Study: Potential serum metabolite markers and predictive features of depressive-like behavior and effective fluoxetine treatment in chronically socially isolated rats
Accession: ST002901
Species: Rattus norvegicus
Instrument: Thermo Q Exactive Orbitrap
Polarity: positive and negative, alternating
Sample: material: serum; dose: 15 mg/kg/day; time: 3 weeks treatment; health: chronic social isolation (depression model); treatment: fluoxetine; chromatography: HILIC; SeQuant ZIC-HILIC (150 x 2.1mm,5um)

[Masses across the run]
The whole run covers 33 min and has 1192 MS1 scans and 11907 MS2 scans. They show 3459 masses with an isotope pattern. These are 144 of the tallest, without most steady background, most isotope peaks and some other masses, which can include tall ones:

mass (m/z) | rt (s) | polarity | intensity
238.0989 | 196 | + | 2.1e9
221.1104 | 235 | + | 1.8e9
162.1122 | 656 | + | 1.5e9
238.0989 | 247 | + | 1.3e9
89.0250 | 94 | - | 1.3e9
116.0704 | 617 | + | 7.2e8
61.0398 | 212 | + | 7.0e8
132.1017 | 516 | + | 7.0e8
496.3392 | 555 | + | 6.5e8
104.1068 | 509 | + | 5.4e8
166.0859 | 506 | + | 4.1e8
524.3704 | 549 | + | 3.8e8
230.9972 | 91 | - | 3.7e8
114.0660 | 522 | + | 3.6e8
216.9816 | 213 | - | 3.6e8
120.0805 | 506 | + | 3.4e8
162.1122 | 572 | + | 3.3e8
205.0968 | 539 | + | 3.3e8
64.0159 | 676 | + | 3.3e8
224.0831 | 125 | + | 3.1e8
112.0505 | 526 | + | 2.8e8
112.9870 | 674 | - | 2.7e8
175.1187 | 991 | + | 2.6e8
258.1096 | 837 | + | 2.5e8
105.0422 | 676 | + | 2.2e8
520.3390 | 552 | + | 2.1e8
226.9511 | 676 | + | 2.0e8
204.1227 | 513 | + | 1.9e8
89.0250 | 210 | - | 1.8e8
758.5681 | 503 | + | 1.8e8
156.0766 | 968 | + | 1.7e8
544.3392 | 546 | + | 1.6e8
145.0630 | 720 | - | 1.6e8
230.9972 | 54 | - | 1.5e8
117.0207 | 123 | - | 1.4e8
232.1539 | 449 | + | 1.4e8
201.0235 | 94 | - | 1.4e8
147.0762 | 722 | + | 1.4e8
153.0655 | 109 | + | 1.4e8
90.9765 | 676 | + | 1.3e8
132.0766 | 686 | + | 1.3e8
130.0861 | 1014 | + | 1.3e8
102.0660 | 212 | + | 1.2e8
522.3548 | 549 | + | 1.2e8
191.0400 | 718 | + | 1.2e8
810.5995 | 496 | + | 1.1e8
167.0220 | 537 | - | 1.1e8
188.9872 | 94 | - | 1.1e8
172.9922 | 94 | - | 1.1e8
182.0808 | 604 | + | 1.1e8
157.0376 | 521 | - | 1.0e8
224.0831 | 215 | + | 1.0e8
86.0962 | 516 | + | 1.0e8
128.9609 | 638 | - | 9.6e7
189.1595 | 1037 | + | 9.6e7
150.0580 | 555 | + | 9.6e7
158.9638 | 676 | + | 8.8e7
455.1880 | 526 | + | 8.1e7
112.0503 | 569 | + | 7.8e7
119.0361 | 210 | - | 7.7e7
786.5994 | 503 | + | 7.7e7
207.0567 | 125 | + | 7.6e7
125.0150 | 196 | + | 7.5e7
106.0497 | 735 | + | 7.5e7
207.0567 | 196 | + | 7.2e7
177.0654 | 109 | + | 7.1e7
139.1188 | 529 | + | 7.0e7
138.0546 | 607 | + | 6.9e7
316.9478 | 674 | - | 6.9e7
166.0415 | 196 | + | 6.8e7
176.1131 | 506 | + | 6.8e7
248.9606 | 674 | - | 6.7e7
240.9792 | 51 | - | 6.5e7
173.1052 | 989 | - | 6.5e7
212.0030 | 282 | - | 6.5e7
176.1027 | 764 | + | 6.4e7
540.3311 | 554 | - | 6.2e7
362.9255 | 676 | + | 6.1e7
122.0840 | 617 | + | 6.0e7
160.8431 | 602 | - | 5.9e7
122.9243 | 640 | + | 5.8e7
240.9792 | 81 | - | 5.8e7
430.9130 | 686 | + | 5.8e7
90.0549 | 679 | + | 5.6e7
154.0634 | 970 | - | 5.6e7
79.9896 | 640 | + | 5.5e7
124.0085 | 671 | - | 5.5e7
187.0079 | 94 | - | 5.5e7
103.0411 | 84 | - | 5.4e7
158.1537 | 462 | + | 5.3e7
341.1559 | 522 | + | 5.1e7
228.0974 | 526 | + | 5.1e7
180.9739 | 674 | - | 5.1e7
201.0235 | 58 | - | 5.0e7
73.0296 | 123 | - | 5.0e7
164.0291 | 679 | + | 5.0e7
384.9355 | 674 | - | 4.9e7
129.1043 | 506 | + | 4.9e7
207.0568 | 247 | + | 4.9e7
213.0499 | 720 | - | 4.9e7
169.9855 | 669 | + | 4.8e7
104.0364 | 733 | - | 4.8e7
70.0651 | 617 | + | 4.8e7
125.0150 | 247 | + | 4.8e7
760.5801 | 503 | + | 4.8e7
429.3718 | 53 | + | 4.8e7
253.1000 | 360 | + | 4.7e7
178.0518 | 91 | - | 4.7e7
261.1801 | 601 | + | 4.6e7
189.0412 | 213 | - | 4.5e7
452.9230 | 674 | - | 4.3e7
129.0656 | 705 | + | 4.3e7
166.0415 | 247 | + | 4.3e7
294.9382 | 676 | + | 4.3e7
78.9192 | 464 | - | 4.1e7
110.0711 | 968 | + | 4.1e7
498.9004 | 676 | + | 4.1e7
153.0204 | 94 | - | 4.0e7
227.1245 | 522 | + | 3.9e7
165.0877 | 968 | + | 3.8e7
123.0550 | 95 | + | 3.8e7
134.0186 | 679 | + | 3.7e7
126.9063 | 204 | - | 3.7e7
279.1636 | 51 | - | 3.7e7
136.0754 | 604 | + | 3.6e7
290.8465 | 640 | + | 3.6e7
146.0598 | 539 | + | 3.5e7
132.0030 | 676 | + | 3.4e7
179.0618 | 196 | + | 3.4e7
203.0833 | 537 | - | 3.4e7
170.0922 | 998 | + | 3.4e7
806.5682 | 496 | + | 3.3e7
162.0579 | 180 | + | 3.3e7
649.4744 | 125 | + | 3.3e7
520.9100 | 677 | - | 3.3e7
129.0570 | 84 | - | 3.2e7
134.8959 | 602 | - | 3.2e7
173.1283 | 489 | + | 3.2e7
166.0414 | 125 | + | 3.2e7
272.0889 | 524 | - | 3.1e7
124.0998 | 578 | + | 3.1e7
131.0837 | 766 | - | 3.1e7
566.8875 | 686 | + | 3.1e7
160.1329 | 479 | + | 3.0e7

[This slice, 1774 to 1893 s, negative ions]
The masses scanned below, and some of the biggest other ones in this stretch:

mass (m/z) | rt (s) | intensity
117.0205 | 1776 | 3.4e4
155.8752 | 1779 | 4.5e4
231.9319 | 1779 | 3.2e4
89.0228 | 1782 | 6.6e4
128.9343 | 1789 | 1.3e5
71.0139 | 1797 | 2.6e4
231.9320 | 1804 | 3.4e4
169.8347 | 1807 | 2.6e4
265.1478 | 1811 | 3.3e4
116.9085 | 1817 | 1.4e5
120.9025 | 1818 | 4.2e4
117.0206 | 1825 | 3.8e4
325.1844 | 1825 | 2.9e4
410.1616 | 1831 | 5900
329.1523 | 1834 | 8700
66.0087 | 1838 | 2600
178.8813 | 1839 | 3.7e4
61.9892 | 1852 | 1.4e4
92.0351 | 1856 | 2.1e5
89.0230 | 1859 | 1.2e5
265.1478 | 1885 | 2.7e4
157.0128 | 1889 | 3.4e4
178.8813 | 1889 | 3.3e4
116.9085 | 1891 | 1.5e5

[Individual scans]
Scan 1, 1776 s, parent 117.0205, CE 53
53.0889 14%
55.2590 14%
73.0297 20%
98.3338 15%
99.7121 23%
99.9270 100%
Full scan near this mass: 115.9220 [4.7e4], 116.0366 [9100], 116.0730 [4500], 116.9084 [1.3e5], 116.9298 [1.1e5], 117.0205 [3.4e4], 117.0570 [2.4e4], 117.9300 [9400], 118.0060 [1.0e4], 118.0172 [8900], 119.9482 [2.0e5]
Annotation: Reads as inorganic or metal-containing ion. A better scan would help confirm this. The spectrum may be mixed.

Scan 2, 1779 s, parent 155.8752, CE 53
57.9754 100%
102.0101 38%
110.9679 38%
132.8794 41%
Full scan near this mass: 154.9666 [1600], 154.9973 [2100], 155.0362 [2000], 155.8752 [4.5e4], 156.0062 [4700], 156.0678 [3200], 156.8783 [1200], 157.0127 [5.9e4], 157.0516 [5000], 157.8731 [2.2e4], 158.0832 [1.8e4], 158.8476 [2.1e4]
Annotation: Reads as inorganic or metal-containing ion.

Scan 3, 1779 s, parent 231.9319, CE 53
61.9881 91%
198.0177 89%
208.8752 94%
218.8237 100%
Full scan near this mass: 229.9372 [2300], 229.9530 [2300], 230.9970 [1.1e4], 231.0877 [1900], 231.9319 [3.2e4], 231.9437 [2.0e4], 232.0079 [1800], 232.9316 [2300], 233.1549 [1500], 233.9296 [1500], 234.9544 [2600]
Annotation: Reads as inorganic or metal-containing ion.

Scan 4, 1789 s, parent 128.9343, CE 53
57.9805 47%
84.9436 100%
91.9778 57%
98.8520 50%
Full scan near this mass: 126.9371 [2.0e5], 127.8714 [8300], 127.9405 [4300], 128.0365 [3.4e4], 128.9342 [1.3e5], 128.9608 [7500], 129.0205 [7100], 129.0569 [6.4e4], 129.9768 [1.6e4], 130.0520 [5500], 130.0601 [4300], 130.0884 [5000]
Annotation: Reads as inorganic or metal-containing ion.

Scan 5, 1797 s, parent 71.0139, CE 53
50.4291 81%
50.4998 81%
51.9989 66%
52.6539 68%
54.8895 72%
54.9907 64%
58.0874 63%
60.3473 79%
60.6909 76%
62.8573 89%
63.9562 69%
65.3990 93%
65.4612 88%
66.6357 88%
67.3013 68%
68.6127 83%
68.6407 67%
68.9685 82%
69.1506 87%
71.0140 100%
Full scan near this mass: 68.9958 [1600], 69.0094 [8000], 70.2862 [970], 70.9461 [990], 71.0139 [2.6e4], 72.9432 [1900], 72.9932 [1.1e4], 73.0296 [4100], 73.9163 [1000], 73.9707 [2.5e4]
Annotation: Best ion formula, uncertain: C3H3O2-. This ion alone may not settle the call. Some main peaks are unassigned, so the spectrum may be mixed.

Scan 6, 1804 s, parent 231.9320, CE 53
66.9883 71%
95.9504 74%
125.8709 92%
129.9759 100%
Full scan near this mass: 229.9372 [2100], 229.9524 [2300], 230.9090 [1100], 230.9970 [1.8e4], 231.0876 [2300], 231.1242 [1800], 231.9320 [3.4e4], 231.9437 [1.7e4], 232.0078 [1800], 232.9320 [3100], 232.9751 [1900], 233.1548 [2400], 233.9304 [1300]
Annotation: Reads as inorganic or metal-containing ion.

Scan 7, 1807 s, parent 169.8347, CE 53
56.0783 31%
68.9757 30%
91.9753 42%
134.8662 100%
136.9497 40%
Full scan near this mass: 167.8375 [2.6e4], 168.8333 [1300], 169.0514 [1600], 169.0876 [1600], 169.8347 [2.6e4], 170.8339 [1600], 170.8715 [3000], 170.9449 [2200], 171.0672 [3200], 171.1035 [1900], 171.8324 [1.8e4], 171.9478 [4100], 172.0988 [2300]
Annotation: Reads as inorganic or metal-containing ion.

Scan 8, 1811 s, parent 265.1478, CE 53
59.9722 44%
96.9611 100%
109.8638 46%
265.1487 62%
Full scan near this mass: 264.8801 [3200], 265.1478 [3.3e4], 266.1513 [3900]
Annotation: Best ion formula, uncertain: C12H25O4S-.
Ranked candidates for C12H26O4S [M-H]-:
0.34 Dodecyl sulfate, CCCCCCCCCCCCOS(=O)(=O)O
0.66 something else
Fragment ions:
96.9611 HO4S-
265.1487 precursor

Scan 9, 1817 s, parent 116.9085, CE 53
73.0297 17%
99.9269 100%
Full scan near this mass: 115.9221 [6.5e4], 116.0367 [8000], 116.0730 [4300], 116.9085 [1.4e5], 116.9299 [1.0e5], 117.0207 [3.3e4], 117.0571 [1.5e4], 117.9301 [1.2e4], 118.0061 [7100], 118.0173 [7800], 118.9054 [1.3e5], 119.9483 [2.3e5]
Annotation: Reads as inorganic or metal-containing ion. A better scan would help confirm this. The spectrum may be mixed.

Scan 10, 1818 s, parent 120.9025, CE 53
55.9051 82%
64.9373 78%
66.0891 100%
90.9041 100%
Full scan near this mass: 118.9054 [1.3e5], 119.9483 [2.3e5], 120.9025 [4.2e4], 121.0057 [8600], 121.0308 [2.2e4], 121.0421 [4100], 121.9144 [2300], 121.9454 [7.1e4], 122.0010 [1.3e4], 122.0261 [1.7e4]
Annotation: Reads as inorganic or metal-containing ion.

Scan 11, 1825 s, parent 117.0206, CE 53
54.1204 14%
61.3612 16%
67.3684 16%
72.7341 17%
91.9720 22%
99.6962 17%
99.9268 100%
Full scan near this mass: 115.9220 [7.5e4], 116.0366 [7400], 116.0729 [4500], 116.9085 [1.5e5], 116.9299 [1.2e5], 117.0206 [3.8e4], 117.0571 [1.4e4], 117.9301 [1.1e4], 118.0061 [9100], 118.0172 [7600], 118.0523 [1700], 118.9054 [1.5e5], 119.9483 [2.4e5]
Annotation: Reads as inorganic or metal-containing ion. A better scan would help confirm this. The spectrum may be mixed.

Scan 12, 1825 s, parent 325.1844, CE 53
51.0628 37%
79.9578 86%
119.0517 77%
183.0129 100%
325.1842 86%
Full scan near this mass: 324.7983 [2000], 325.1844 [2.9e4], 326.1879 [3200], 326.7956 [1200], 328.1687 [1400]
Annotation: C18H29O3S-; most likely C18H30O3S as [M-H]-. No structure assigned. A better scan would help confirm this.
Ranked candidates for C18H30O3S [M-H]-:
0.06 4-dodecan-3-ylbenzenesulfonic acid, CCCCCCCCCC(CC)c1ccc(S(=O)(=O)O)cc1
0.03 4-dodecan-5-ylbenzenesulfonic acid, CCCCCCCC(CCCC)c1ccc(S(=O)(=O)O)cc1
0.03 4-dodecan-2-ylbenzenesulfonic acid, CCCCCCCCCCC(C)c1ccc(S(=O)(=O)O)cc1
0.03 4-dodecan-4-ylbenzenesulfonic acid, CCCCCCCCC(CCC)c1ccc(S(=O)(=O)O)cc1
0.03 4-dodecan-6-ylbenzenesulfonic acid, CCCCCCC(CCCCC)c1ccc(S(=O)(=O)O)cc1
0.82 something else
Fragment ions:
183.0129 C8H7O3S-
325.1842 precursor

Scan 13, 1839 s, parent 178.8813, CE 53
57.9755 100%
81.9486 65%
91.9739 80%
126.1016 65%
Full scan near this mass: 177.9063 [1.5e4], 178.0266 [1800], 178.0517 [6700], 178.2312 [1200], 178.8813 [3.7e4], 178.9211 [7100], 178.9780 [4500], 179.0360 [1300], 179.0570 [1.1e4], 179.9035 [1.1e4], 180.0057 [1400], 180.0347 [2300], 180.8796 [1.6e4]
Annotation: Reads as inorganic or metal-containing ion.

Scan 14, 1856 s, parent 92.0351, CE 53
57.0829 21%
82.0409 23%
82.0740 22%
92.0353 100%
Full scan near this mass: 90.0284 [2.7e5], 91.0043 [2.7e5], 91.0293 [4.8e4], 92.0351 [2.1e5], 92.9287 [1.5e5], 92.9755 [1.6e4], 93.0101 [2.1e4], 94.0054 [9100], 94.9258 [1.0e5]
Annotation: Best ion formula, uncertain: C2H6NO3-.

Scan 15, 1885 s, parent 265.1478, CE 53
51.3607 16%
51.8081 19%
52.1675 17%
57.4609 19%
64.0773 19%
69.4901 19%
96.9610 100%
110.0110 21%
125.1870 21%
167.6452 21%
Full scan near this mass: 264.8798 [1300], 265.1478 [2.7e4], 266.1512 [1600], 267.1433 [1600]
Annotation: C12H25O4S-; most likely C12H26O4S as [M-H]-. No structure assigned. Some main peaks are unassigned, so the spectrum may be mixed.

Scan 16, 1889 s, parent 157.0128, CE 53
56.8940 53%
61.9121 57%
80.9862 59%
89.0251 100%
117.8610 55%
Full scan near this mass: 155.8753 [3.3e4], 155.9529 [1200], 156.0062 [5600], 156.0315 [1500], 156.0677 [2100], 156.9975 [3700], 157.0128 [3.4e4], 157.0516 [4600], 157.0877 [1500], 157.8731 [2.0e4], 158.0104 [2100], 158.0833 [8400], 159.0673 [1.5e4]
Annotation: Reads as inorganic or metal-containing ion.

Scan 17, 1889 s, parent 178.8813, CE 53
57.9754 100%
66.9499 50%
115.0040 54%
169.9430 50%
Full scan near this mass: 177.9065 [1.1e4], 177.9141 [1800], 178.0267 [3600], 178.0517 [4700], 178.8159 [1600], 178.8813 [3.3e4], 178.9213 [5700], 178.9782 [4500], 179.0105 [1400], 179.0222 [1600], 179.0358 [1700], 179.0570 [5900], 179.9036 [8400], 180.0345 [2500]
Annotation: Reads as inorganic or metal-containing ion.

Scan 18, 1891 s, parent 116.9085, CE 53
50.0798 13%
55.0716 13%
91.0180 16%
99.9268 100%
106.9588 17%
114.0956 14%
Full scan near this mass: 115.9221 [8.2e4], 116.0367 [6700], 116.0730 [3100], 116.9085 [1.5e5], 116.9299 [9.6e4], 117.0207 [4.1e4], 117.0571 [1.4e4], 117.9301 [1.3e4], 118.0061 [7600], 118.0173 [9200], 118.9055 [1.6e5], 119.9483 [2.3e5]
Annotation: Reads as inorganic or metal-containing ion. A better scan would help confirm this. The spectrum may be mixed.

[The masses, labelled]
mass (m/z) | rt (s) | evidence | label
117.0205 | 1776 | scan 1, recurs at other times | probably an inorganic or metal-containing ion (perhaps background, or a peak's tail)
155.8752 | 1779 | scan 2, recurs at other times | probably an inorganic or metal-containing ion (perhaps background, or a peak's tail)
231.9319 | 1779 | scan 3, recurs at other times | probably an inorganic or metal-containing ion (perhaps background, or a peak's tail)
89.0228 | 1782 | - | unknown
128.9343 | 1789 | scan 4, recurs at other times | probably an inorganic or metal-containing ion (perhaps background, or a peak's tail)
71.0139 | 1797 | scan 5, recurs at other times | tentatively C3H3O2- (the spectrum may be mixed) (perhaps background, or a peak's tail)
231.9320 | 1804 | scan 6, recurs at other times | probably an inorganic or metal-containing ion (perhaps background, or a peak's tail)
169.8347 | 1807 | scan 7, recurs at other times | probably an inorganic or metal-containing ion (perhaps background, or a peak's tail)
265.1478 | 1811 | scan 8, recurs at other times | tentatively C12H25O4S- (perhaps background, or a peak's tail)
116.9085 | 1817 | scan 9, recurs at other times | probably an inorganic or metal-containing ion (perhaps background, or a peak's tail)
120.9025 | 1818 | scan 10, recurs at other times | probably an inorganic or metal-containing ion (perhaps background, or a peak's tail)
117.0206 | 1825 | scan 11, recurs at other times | probably an inorganic or metal-containing ion (perhaps background, or a peak's tail)
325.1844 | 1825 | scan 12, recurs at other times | probably C18H30O3S [M-H]- (perhaps background, or a peak's tail)
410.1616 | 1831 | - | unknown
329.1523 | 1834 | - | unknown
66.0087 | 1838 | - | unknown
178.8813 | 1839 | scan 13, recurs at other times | probably an inorganic or metal-containing ion (perhaps background, or a peak's tail)
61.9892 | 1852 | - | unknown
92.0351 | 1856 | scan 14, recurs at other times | tentatively C2H6NO3- (perhaps background, or a peak's tail)
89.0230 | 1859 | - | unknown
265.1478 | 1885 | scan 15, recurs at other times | probably C12H26O4S [M-H]- (the spectrum may be mixed) (perhaps background, or a peak's tail)
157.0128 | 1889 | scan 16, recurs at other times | probably an inorganic or metal-containing ion (perhaps background, or a peak's tail)
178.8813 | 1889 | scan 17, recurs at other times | probably an inorganic or metal-containing ion (perhaps background, or a peak's tail)
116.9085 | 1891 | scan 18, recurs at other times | probably an inorganic or metal-containing ion (perhaps background, or a peak's tail)